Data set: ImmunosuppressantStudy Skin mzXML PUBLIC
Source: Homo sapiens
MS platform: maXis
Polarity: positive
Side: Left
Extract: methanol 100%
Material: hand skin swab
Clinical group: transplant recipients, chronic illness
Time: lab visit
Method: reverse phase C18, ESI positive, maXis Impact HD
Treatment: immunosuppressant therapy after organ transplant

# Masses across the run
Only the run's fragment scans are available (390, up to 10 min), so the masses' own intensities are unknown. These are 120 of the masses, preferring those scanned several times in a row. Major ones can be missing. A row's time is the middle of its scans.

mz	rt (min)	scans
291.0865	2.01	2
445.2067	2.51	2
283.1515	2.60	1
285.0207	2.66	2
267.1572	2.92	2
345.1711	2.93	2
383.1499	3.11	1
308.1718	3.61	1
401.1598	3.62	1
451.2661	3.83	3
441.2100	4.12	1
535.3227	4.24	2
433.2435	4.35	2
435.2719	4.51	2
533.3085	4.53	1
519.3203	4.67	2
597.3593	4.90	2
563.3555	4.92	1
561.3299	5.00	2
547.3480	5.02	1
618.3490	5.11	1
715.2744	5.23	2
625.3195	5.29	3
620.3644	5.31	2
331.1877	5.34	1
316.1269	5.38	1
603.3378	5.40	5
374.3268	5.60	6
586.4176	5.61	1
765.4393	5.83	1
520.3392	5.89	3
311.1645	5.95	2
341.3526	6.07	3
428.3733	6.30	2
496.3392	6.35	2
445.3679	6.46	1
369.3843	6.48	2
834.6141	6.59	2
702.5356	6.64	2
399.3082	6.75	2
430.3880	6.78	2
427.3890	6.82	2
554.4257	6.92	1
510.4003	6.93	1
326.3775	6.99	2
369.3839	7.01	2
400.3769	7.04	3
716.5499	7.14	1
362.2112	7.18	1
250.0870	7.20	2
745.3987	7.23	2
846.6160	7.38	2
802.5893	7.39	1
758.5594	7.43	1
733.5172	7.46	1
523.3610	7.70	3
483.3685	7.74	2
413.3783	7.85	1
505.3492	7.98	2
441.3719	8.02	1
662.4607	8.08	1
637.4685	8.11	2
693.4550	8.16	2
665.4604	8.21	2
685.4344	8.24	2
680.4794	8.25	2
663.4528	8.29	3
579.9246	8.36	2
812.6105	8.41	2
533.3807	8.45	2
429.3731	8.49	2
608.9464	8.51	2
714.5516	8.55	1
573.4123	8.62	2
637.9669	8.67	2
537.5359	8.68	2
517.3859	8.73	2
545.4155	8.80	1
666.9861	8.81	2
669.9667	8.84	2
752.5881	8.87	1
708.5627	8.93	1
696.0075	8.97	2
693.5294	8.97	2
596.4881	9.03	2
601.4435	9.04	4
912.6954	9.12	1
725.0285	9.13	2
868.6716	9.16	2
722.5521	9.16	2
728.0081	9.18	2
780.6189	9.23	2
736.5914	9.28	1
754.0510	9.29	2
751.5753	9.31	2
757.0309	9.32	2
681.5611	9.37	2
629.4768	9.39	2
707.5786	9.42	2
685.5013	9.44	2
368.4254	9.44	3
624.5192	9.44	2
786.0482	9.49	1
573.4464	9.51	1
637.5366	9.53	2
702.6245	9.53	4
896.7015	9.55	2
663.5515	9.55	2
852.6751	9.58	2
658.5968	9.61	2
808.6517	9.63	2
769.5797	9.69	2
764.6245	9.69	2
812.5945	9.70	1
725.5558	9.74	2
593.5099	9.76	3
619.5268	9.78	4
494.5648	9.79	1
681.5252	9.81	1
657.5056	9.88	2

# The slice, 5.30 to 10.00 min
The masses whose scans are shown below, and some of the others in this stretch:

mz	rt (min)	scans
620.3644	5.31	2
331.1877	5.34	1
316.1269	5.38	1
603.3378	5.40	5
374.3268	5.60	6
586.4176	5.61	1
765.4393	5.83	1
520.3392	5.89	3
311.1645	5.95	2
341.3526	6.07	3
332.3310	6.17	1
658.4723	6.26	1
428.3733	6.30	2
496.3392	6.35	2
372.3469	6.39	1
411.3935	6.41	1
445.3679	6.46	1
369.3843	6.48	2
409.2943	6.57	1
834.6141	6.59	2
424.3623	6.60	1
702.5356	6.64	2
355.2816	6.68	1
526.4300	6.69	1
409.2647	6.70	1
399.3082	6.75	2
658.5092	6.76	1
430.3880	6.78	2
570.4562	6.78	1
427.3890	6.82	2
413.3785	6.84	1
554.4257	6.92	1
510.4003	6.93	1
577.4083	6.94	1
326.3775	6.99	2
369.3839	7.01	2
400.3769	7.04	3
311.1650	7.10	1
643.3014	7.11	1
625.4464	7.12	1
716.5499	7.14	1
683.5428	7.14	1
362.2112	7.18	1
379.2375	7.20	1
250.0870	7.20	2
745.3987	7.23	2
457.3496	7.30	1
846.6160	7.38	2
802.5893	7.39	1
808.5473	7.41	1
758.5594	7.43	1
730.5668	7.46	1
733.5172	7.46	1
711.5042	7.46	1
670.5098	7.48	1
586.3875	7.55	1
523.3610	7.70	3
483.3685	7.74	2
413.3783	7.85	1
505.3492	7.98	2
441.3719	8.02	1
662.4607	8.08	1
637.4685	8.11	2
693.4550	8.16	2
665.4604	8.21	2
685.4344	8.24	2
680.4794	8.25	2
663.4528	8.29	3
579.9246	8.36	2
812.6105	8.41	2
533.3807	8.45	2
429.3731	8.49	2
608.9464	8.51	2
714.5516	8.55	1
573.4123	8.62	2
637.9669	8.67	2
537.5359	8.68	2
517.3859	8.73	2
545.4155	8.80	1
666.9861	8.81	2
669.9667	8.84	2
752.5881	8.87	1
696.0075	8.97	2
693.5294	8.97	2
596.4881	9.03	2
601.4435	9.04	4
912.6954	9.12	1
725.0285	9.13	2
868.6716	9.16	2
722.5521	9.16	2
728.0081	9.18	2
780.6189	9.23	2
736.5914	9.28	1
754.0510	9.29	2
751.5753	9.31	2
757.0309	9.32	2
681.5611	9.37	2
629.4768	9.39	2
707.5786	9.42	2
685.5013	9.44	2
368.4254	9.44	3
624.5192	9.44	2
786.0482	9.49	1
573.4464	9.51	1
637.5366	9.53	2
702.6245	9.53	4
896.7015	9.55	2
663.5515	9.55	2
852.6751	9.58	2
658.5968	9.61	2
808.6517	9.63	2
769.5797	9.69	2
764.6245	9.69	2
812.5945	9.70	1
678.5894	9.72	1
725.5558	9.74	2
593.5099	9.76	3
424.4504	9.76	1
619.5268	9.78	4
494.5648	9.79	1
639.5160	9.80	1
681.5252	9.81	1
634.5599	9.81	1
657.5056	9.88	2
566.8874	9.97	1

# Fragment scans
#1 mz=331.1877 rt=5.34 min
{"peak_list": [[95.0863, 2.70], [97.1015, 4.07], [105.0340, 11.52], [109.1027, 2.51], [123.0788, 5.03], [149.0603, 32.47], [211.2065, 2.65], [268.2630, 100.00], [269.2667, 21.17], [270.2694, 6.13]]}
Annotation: Tentative composition C18H28NaO4+. A better scan would help confirm this. Some main peaks are unassigned, so the spectrum may be mixed.

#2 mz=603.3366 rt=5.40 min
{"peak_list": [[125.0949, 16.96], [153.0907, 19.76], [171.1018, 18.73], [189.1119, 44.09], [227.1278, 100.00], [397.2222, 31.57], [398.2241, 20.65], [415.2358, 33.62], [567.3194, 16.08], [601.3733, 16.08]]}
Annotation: Tentative composition C30H51O12+. A better scan would help confirm this.
Assigned peaks:
153.0907: C9H13O2+
171.1018: C9H15O3+
189.1119: C9H17O4+
227.1278: C12H19O4+
397.2222: C21H33O7+
567.3194: C30H47O10+ loss of 2 H2O

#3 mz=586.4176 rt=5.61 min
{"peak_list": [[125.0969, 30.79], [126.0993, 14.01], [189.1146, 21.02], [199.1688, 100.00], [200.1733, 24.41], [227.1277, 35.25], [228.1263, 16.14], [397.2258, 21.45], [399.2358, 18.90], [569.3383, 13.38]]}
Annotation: The ion is C28H60NO11+. A better scan would help confirm this.
Assigned peaks:
125.0969: C8H13O+
189.1146: C12H15NO+•
199.1688: C12H23O2+
227.1277: C12H19O4+

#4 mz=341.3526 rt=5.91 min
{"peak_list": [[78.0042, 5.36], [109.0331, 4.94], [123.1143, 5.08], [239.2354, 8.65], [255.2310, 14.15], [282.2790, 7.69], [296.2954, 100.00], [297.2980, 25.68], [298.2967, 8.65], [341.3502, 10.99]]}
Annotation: Ion C21H45N2O+, likely [M+H]+ of C21H44N2O; structure open. A better scan would help confirm this.
Structure candidates for C21H44N2O [M+H]+, most likely first:
N-[3-(dimethylamino)propyl]hexadecanamide, CCCCCCCCCCCCCCCC(=O)NCCCN(C)C: 0.40
N-[2-(dimethylamino)ethyl]heptadecanamide, CCCCCCCCCCCCCCCCC(=O)NCCN(C)C: 0.05
not listed: 0.55
Assigned peaks:
282.2790: C18H36NO+ loss of C3H9N
296.2954: C19H38NO+ loss of C2H7N
341.3502: C21H45N2O+ (precursor)

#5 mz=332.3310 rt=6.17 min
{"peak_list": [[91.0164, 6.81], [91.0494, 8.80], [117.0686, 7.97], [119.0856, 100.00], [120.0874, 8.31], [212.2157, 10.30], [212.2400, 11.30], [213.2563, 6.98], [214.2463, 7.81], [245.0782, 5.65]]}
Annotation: Tentative composition C23H42N+. A better scan would help confirm this.
Assigned peaks:
119.0856: C9H11+

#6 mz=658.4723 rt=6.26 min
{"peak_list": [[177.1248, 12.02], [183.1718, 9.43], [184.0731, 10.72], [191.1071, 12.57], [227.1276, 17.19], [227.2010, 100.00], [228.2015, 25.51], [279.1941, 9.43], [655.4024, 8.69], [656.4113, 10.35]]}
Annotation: No annotation.

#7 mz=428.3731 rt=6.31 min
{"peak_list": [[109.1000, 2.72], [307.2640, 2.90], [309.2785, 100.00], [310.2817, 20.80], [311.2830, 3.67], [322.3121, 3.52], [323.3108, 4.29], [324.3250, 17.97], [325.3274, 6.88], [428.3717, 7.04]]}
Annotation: The ion is C25H50NO4+. A better scan would help confirm this.
Assigned peaks:
309.2785: C20H37O2+
324.3250: C21H42NO+
428.3717: C25H50NO4+ (precursor)

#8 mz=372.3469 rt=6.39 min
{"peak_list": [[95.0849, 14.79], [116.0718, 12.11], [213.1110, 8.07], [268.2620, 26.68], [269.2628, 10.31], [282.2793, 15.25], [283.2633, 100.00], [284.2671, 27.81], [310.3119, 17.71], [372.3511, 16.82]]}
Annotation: Tentative composition C22H46NO3+.
Assigned peaks:
95.0849: C7H11+
268.2620: C17H34NO+
282.2793: C18H36NO+ loss of C4H10O2
283.2633: C18H35O2+ loss of C4H11NO
310.3119: C20H40NO+ loss of C2H6O2
372.3511: C22H46NO3+ (precursor)

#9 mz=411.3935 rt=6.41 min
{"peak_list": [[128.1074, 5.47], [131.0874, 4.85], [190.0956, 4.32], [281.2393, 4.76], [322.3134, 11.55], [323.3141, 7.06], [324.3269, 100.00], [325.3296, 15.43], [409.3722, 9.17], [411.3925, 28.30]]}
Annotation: Tentative composition C25H51N2O2+.
Structure candidates for C25H50N2O2 [M+H]+, most likely first:
16-methyl-N-(3-morpholin-4-ylpropyl)heptadecanamide, CC(C)CCCCCCCCCCCCCCC(=O)NCCCN1CCOCC1: 0.36
N-(3-morpholin-4-ylpropyl)octadecanamide, CCCCCCCCCCCCCCCCCC(=O)NCCCN1CCOCC1: 0.16
not listed: 0.48
Assigned peaks:
128.1074: C7H14NO+
324.3269: C21H42NO+ loss of C4H9NO
411.3925: C25H51N2O2+ (precursor)

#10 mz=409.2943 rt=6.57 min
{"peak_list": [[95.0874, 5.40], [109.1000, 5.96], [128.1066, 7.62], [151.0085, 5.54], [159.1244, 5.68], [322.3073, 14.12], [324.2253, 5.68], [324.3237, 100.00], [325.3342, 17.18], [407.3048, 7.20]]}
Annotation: Tentative composition C24H41O5+. A better scan would help confirm this. Some main peaks are unassigned, so the spectrum may be mixed.

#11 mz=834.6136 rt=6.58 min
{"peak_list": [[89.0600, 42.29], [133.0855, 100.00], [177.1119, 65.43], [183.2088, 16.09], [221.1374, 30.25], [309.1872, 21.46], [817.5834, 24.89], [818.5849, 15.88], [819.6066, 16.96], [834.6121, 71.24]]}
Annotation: Tentative composition C41H88NO15+.
Structure candidates for C41H84O15 [M+NH4]+, most likely first:
CCCCCCCCCCCCCOCCOCCOCCOCCOCCOCCOCCOCCOCCOCCOCCOCCOCCOCCO: 0.32
not listed: 0.68
Assigned peaks:
89.0600: C4H9O2+
133.0855: C6H13O3+
177.1119: C8H17O4+
221.1374: C10H21O5+
817.5834: C41H85O15+ loss of NH3
818.5849: C40H84NO15+ loss of CH4
834.6121: C41H88NO15+ (precursor)

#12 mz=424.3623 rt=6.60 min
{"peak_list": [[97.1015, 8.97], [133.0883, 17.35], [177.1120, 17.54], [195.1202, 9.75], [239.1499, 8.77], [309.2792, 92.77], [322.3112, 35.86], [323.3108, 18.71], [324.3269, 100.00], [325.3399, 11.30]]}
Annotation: Tentative composition C22H50NO6+.
Assigned peaks:
97.1015: C7H13+
239.1499: C10H23O6+
309.2792: C20H37O2+
322.3112: C21H40NO+
324.3269: C21H42NO+

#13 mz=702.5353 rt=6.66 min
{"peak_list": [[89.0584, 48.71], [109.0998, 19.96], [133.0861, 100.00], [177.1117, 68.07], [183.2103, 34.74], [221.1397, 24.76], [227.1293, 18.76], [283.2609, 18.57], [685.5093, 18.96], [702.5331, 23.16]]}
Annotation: Ion C35H76NO12+, likely [M+NH4]+ of C35H72O12; structure open. Likely class: Organooxygen compounds.
Structure candidates for C35H72O12 [M+NH4]+, most likely first:
CCCCCCCCCCCCCOCCOCCOCCOCCOCCOCCOCCOCCOCCOCCOCCO: 0.42
CC(C)CCCCCCCCCCOCCOCCOCCOCCOCCOCCOCCOCCOCCOCCOCCO: 0.05
not listed: 0.53
Assigned peaks:
133.0861: C6H13O3+
177.1117: C8H17O4+
183.2103: C13H27+
221.1397: C10H21O5+
227.1293: C12H19O4+
685.5093: C35H73O12+ loss of NH3
702.5331: C35H76NO12+ (precursor)

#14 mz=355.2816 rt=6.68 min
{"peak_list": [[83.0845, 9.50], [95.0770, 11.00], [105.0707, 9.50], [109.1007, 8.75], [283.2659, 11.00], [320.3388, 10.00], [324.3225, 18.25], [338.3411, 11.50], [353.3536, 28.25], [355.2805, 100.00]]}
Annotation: By mass alone: 109.1007 C8H13+, 105.0707 C8H9+.

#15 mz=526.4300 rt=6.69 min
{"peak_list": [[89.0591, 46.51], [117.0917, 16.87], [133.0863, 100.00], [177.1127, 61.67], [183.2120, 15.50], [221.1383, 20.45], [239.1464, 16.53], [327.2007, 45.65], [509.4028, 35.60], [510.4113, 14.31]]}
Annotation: Tentative composition C27H60NO8+.
Assigned peaks:
117.0917: C6H13O2+
183.2120: C13H27+
327.2007: C14H31O8+
509.4028: C27H57O8+ loss of NH3

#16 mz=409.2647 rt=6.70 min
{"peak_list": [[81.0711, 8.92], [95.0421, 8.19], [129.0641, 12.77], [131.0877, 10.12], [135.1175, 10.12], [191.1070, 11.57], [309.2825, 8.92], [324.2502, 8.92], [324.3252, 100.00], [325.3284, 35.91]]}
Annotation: By mass alone: 135.1175 C10H15+.

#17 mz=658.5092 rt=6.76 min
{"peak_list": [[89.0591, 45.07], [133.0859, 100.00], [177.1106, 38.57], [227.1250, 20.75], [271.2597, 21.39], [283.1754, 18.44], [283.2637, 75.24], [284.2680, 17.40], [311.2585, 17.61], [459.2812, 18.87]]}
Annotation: [M+NH4]+ of C33H68O11; a weak lead is C13-Alcohol-10-ethoxylate, CCCCCCCCCCCCCOCCOCCOCCOCCOCCOCCOCCOCCOCCOCCO or something close to it.
Structure candidates for C33H68O11 [M+NH4]+, most likely first:
C13-Alcohol-10-ethoxylate, CCCCCCCCCCCCCOCCOCCOCCOCCOCCOCCOCCOCCOCCOCCO: 0.36
CC(C)CCCCCCCCCCOCCOCCOCCOCCOCCOCCOCCOCCOCCOCCO: 0.05
CCCCCCCCCCCC(C)OCCOCCOCCOCCOCCOCCOCCOCCOCCOCCO: 0.04
not listed: 0.55
Assigned peaks:
89.0591: C4H9O2+
133.0859: C6H13O3+
283.1754: C12H27O7+
283.2637: C18H35O2+
311.2585: C19H35O3+
459.2812: C20H43O11+

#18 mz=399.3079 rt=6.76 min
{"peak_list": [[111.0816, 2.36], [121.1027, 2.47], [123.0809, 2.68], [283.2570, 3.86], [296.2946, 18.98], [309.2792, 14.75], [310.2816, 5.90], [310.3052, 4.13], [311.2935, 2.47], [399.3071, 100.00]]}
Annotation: By mass alone: 123.0809 C8H11O+.

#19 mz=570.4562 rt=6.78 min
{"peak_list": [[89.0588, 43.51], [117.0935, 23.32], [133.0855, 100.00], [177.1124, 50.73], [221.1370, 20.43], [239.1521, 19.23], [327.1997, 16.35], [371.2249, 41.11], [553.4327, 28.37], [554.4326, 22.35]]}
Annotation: Tentative composition C29H64NO9+.
Structure candidates for C29H60O9 [M+NH4]+, most likely first:
CCCCCCCCCCCCCOCCOCCOCCOCCOCCOCCOCCOCCO: 0.14
CC(C)CCCCCCCCCCOCCOCCOCCOCCOCCOCCOCCOCCO: 0.04
not listed: 0.82
Assigned peaks:
89.0588: C4H9O2+
133.0855: C6H13O3+
177.1124: C8H17O4+
239.1521: C13H21NO3+•
327.1997: C14H31O8+
553.4327: C29H61O9+ loss of NH3

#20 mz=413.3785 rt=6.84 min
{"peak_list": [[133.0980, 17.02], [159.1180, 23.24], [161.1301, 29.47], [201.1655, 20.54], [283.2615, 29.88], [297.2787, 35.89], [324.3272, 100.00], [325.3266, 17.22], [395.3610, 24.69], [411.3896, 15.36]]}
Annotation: Tentative composition C29H49O+. Some main peaks are unassigned, so the spectrum may be mixed.

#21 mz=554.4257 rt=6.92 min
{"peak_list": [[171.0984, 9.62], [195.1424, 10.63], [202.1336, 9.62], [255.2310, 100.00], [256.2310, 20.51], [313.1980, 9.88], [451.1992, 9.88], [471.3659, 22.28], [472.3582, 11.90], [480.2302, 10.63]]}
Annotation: [M+NH4]+ of C28H56O9; a weak lead is CCCCCCCCCCCCCC(=O)OCCOCCOCCOCCOCCOCCOCCO or something close to it. A better scan would help confirm this.
Assigned peaks:
255.2310: C16H31O2+
471.3659: C27H51O6+

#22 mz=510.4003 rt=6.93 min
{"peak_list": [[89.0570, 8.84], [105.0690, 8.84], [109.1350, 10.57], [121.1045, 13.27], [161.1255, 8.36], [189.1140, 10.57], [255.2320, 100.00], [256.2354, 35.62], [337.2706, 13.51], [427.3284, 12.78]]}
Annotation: Tentative composition C26H56NO8+. The call may need more than this one scan.
Assigned peaks:
105.0690: C8H9+
189.1140: C12H15NO+•
255.2320: C16H31O2+

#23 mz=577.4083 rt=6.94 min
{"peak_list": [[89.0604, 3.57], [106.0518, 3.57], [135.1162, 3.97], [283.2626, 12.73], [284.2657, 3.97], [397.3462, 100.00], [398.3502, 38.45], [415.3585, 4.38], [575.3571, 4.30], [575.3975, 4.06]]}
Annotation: Tentative composition C34H57O7+.
Structure candidates for C34H56O7 [M+H]+, most likely first:
CC1CCC2(CC3CC4C5CCC6CC(OC7OC(CO)C(O)C(O)C7O)CCC6(C)C5CCC4(C)C3C2C)OC1: 0.13
CC(C)C(C)CCC(C)C1CCC2C3CC=C4CC(OC5OC(CO)C(O)C(O)C5O)CCC4(C)C3C(=O)CC12C: 0.06
not listed: 0.81
Assigned peaks:
283.2626: C18H35O2+
397.3462: C28H45O+
415.3585: C28H47O2+

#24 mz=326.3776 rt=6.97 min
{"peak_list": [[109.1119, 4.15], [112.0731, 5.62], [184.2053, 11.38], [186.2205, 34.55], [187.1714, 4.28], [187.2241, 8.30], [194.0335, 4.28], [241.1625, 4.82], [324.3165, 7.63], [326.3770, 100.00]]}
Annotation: [M]+ of C22H48N; a weak lead is Didecyl-dimethylammonium, CCCCCCCCCC[N+](C)(C)CCCCCCCCCC or something close to it. Likely class: Organonitrogen compounds.
Assigned peaks:
184.2053: C12H26N+
186.2205: C12H28N+
326.3770: C22H48N+ (precursor)

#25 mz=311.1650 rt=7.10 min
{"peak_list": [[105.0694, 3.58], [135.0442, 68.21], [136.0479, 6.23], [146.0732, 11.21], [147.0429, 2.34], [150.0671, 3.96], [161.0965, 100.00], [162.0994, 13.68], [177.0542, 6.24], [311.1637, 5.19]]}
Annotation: Avobenzone, C20H22O3, [M+H]+, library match (level 2). SMILES COc1ccc(C(=O)CC(=O)c2ccc(C(C)(C)C)cc2)cc1.
Assigned peaks:
105.0694: C8H9+
135.0442: C8H7O2+ methylenedioxybenzyl or methoxybenzoyl
146.0732: C10H10O+•
161.0965: C11H13O+ (*C(=O)c1ccc(C(C)(C)C)cc1)
177.0542: C10H9O3+ (*C(=O)CC(=O)c1ccc(OC)cc1)
311.1637: C20H23O3+ (precursor)

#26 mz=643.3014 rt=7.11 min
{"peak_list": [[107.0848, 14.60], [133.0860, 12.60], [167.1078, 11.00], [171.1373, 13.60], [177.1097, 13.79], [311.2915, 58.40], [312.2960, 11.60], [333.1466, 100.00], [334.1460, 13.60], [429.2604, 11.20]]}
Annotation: Comes out with scan 25, and together they fit one molecule, C20H22O3, as [M+H]+ there and [2M+Na]+ here. So this ion is probably C40H44NaO6+.
Assigned peaks:
107.0848: C8H11+
167.1078: C10H15O2+
171.1373: C10H19O2+

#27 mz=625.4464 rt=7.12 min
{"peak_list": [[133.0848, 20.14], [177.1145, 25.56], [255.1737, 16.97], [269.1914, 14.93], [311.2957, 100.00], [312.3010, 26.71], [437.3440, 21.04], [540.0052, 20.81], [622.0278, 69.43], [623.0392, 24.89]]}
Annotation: Unassigned.

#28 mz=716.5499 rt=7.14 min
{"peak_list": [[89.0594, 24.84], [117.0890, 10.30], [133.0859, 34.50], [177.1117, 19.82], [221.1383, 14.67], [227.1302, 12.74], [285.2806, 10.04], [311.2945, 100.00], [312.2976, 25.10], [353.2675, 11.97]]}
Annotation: Tentative composition C36H78NO12+.
Assigned peaks:
89.0594: C4H9O2+
133.0859: C6H13O3+
177.1117: C8H17O4+
221.1383: C10H21O5+
227.1302: C15H17NO+•
285.2806: C18H37O2+
311.2945: C20H39O2+
353.2675: C21H37O4+

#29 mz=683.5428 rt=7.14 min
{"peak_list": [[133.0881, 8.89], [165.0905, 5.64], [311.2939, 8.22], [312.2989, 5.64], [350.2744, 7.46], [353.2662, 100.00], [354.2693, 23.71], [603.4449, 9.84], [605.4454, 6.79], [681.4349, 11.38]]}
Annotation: The ion is C38H76NaO8+. A better scan would help confirm this.
Assigned peaks:
165.0905: C10H13O2+
311.2939: C20H39O2+
353.2662: C19H38NaO4+

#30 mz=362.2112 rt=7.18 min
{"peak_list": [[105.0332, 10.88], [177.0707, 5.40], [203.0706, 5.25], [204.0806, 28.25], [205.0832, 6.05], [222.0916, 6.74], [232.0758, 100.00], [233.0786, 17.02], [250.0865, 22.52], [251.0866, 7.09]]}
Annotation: Level 3: C24H27NO2 | [M+H]+ | Octocrylene or isomer | CCCCC(CC)COC(=O)C(C#N)=C(c1ccccc1)c1ccccc1.
Assigned peaks:
177.0707: C14H9+
204.0806: C15H10N+
222.0916: C15H12NO+
232.0758: C16H10NO+
250.0865: C16H12NO2+

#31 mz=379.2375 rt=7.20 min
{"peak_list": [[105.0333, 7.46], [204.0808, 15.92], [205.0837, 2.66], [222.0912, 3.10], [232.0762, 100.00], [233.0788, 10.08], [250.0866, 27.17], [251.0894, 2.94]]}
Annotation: Appears at about the same time as scan 30, and the two masses fit one molecule, C24H27NO2, as [M+H]+ there and [M+NH4]+ here. Tentatively Octocrylene, CCCCC(CC)COC(=O)C(C#N)=C(c1ccccc1)c1ccccc1 (C24H27NO2, [M+NH4]+). Some main peaks are unassigned, so the spectrum may be mixed.

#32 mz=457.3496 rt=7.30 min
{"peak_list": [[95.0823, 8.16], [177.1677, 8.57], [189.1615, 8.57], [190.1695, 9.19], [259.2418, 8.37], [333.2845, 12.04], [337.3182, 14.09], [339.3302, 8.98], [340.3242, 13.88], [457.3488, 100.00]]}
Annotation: Tentative composition C24H50NaO6+. This ion alone may not settle the call.

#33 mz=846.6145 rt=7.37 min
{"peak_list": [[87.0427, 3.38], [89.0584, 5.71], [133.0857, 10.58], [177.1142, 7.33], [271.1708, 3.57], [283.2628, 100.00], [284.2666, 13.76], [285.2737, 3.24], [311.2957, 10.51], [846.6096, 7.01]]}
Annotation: [M+NH4]+ of C42H84O15; a weak lead is CCCCCCCCCCCCCCCC(=O)OCCOCCOCCOCCOCCOCCOCCOCCOCCOCCOCCOCCOCCO or something close to it. A better scan would help confirm this.
Assigned peaks:
133.0857: C6H13O3+
283.2628: C18H35O2+
311.2957: C20H39O2+
846.6096: C42H88NO15+ (precursor)

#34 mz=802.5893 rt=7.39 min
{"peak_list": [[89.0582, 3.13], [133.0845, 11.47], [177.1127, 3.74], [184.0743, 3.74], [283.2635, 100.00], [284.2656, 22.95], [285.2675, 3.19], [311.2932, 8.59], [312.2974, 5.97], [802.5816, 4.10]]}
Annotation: [M+NH4]+ of C40H80O14; a weak lead is CCCCCCCCCCCCCCCC(=O)OCCOCCOCCOCCOCCOCCOCCOCCOCCOCCOCCOCCO or something close to it.
Assigned peaks:
283.2635: C18H35O2+
311.2932: C20H39O2+
802.5816: C40H84NO14+ (precursor)

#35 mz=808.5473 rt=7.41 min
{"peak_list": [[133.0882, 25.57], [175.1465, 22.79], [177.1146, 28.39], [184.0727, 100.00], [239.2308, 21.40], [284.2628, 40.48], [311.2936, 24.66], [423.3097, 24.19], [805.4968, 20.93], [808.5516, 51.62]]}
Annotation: Tentative composition C45H79NO9P+.
Assigned peaks:
184.0727: C5H15NO4P+
311.2936: C20H39O2+
423.3097: C25H43O5+
808.5516: C45H79NO9P+ (precursor)

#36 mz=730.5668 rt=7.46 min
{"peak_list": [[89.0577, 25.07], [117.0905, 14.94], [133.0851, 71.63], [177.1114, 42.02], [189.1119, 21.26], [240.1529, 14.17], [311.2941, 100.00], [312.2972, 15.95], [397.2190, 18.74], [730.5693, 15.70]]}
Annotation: Tentative composition C37H80NO12+.
Structure candidates for C37H76O12 [M+NH4]+, most likely first:
CCCCCCCCCCCCCCCOCCOCCOCCOCCOCCOCCOCCOCCOCCOCCOCCO: 0.14
not listed: 0.86
Assigned peaks:
117.0905: C6H13O2+
133.0851: C6H13O3+
177.1114: C8H17O4+
189.1119: C9H17O4+
311.2941: C20H39O2+
730.5693: C37H80NO12+ (precursor)

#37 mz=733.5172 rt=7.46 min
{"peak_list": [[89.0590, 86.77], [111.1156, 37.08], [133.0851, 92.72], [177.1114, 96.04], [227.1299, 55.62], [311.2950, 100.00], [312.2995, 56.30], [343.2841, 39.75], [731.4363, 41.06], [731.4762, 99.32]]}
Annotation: By mass alone: 89.0590 C4H9O2+. Possible markers: 89.0590 (polyethylene glycol unit).

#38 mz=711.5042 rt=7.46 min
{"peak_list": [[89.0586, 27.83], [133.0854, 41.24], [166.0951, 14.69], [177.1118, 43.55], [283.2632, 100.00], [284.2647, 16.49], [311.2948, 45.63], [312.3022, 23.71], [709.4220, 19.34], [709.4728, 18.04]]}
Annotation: Unassigned.

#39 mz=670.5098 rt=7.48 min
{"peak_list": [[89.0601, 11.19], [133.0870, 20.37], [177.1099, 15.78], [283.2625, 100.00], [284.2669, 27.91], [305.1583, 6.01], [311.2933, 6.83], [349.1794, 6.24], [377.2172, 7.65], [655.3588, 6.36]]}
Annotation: Tentative composition C34H72NO11+.
Assigned peaks:
89.0601: C4H9O2+
133.0870: C6H13O3+
283.2625: C18H35O2+
305.1583: C14H25O7+
311.2933: C20H39O2+

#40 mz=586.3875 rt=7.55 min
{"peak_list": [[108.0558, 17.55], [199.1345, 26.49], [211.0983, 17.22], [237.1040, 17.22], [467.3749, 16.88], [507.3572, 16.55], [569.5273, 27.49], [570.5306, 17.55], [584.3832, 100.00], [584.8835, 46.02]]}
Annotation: Unassigned.

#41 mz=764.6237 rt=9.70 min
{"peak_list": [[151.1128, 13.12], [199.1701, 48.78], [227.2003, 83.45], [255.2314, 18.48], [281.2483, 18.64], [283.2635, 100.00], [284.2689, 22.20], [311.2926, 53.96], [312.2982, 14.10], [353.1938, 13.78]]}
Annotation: By mass alone: 151.1128 C10H15O+.

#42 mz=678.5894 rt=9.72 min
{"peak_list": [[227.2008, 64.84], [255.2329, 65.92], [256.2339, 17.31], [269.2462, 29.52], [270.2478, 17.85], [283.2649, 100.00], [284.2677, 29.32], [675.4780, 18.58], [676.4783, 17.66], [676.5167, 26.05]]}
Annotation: Candidate ion formulas, none certain: C38H80NO8+, score 0.30.

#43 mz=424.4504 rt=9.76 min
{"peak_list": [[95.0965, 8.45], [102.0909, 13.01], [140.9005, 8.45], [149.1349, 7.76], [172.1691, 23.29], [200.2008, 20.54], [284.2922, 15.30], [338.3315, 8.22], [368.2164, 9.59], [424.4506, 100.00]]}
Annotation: Tentative composition C28H58NO+.

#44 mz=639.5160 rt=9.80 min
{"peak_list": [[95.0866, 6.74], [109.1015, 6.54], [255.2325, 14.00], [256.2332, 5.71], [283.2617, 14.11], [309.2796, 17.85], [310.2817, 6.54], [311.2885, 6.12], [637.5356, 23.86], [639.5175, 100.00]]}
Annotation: By mass alone: 109.1015 C8H13+, 95.0866 C7H11+.

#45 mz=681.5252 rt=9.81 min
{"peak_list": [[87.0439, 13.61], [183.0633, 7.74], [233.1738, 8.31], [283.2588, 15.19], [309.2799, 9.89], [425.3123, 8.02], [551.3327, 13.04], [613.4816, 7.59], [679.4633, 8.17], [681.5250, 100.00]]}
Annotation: Tentative composition C38H74NaO8+. This ion alone may not settle the call.

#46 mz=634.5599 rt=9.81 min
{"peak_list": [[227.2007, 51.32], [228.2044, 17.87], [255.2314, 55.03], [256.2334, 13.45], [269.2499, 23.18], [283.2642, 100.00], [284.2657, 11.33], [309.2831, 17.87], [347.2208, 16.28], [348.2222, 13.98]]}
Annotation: Tentative composition C36H76NO7+.
Structure candidates for C36H72O7 [M+NH4]+, most likely first:
CCCCCCCCCCCCCCCC(=O)OCCOCCOCCOCCOCCOCCCCCCCCCC: 0.42
not listed: 0.58
Assigned peaks:
227.2007: C14H27O2+
255.2314: C16H31O2+
283.2642: C18H35O2+

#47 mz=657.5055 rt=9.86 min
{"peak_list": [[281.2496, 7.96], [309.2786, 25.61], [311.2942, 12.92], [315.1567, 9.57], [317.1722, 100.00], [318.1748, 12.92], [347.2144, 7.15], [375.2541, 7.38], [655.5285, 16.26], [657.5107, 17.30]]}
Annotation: Tentative composition C36H74KO7+. This ion alone may not settle the call.
Assigned peaks:
309.2786: C20H37O2+
311.2942: C20H39O2+
315.1567: C14H28KO5+
317.1722: C14H30KO5+
347.2144: C23H32K+
657.5107: C36H74KO7+ (precursor)

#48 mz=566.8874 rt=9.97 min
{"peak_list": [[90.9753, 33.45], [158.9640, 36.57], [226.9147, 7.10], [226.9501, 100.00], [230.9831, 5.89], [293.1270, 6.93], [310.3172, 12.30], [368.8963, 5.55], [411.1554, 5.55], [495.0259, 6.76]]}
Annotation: Likely salt cluster ion.

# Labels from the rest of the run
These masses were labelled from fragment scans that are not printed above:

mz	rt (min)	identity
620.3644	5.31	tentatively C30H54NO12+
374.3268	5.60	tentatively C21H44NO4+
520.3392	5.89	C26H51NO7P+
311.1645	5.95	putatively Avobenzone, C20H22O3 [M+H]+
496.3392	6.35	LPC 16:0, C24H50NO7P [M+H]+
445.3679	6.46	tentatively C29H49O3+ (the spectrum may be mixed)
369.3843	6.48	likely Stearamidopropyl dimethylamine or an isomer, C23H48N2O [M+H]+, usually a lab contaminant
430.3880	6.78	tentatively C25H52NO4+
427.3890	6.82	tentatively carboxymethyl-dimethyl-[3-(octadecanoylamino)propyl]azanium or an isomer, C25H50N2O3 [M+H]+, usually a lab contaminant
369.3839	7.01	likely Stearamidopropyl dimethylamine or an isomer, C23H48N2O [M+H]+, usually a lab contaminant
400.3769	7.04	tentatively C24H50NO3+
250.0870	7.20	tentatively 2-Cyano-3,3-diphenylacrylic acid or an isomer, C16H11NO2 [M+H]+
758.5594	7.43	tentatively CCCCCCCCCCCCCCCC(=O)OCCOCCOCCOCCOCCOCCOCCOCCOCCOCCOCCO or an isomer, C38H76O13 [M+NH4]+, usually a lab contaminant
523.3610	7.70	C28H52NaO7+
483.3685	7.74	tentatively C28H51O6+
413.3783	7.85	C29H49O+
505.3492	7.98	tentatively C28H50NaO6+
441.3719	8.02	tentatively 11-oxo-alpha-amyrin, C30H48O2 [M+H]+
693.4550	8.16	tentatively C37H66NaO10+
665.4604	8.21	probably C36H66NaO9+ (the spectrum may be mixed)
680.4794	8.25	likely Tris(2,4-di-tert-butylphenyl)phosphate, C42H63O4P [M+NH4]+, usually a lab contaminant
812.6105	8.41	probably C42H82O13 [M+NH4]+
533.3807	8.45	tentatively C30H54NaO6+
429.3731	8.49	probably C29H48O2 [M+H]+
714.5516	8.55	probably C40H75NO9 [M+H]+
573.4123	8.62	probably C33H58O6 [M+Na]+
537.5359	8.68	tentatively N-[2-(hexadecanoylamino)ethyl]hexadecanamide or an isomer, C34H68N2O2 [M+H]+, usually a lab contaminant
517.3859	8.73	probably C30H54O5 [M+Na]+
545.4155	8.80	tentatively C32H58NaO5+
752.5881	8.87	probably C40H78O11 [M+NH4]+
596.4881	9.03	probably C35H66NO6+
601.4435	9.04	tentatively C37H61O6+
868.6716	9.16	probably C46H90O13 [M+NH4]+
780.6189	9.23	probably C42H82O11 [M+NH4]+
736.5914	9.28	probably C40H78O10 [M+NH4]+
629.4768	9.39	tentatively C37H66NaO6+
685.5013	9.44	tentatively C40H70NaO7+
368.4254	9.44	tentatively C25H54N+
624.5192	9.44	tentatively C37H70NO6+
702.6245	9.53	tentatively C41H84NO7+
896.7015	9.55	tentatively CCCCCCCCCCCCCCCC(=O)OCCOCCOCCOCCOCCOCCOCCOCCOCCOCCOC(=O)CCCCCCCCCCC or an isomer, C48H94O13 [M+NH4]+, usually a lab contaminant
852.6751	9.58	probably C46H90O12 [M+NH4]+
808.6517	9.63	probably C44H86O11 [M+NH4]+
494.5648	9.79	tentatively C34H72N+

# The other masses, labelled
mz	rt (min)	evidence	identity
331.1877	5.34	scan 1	tentatively C18H28NaO4+ (the spectrum may be mixed)
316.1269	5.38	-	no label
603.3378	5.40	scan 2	tentatively C30H51O12+
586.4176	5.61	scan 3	probably C28H60NO11+
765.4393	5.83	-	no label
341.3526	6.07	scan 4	probably C21H44N2O [M+H]+
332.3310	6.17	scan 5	tentatively C23H42N+
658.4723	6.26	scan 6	no label
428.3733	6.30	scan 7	probably C25H50NO4+
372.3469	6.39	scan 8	tentatively C22H46NO3+
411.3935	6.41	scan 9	tentatively C25H51N2O2+
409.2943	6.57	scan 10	tentatively C24H41O5+ (the spectrum may be mixed)
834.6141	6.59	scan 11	tentatively C41H88NO15+
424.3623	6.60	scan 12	tentatively C22H50NO6+
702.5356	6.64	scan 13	probably C35H72O12 [M+NH4]+
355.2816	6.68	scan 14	no label
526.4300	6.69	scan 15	tentatively C27H60NO8+
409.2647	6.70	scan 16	no label
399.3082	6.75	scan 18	no label
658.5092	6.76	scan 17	tentatively C13-Alcohol-10-ethoxylate or an isomer, C33H68O11 [M+NH4]+, usually a lab contaminant
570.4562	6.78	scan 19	tentatively C29H64NO9+
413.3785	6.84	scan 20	tentatively C29H49O+ (the spectrum may be mixed)
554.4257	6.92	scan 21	tentatively CCCCCCCCCCCCCC(=O)OCCOCCOCCOCCOCCOCCOCCO or an isomer, C28H56O9 [M+NH4]+, usually a lab contaminant
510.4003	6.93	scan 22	tentatively C26H56NO8+
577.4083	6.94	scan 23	tentatively C34H57O7+
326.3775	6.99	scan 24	tentatively Didecyl-dimethylammonium or an isomer, C22H48N [M]+, usually a lab contaminant
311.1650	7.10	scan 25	putatively Avobenzone, C20H22O3 [M+H]+
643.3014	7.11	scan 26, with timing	probably [2M+Na]+ of the molecule that gives 311.1650 (putatively Avobenzone)
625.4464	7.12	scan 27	no label
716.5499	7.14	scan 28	tentatively C36H78NO12+
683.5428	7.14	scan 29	probably C38H76NaO8+
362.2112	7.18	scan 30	tentatively Octocrylene or an isomer, C24H27NO2 [M+H]+, usually a lab contaminant
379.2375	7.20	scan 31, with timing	probably [M+NH4]+ of the molecule that gives 362.2112 (tentatively Octocrylene or an isomer), usually a lab contaminant
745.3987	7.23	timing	probably [2M+Na]+ of the molecule that gives 362.2112 (tentatively Octocrylene or an isomer), usually a lab contaminant
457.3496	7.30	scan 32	tentatively C24H50NaO6+
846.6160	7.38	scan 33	tentatively CCCCCCCCCCCCCCCC(=O)OCCOCCOCCOCCOCCOCCOCCOCCOCCOCCOCCOCCOCCO or an isomer, C42H84O15 [M+NH4]+, usually a lab contaminant
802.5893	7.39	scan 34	tentatively CCCCCCCCCCCCCCCC(=O)OCCOCCOCCOCCOCCOCCOCCOCCOCCOCCOCCOCCO or an isomer, C40H80O14 [M+NH4]+, usually a lab contaminant
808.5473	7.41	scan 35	tentatively C45H79NO9P+
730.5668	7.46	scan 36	tentatively C37H80NO12+
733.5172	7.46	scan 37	no label
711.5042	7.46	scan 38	no label
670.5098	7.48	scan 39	tentatively C34H72NO11+
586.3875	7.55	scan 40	no label
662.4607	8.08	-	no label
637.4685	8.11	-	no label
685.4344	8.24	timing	probably [M+Na]+ of the molecule that gives 680.4794 (likely Tris(2,4-di-tert-butylphenyl)phosphate), usually a lab contaminant
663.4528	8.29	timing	probably [M+H]+ of the molecule that gives 680.4794 (likely Tris(2,4-di-tert-butylphenyl)phosphate), usually a lab contaminant
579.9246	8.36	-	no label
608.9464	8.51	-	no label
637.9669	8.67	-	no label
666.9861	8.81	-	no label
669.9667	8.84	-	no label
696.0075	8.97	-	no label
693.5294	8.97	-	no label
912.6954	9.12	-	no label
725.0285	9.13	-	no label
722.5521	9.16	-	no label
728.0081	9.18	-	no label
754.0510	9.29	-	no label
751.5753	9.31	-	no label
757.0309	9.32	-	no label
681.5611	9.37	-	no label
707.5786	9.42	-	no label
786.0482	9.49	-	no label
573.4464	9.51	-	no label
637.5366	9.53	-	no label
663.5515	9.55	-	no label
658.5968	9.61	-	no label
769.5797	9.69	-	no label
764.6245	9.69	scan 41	no label
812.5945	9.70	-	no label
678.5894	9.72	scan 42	no label
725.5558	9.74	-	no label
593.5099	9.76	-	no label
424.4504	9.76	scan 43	tentatively C28H58NO+
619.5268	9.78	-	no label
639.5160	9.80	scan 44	no label
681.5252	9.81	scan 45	tentatively C38H74NaO8+
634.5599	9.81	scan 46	tentatively C36H76NO7+
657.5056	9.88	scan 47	tentatively C36H74KO7+
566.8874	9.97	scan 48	probably a salt cluster ion

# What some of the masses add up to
- At 7.10 min, 2 masses probably come from one molecule, putatively Avobenzone (C20H22O3): 311.1650 [M+H]+ and 643.3014 [2M+Na]+.
- At 7.18 min, 3 masses probably come from one molecule, tentatively Octocrylene or an isomer (C24H27NO2), usually a lab contaminant: 362.2112 [M+H]+, 379.2375 [M+NH4]+ and 745.3987 [2M+Na]+.
- At 8.25 min, 3 masses probably come from one molecule, likely Tris(2,4-di-tert-butylphenyl)phosphate (C42H63O4P), usually a lab contaminant: 680.4794 [M+NH4]+, 663.4528 [M+H]+ and 685.4344 [M+Na]+.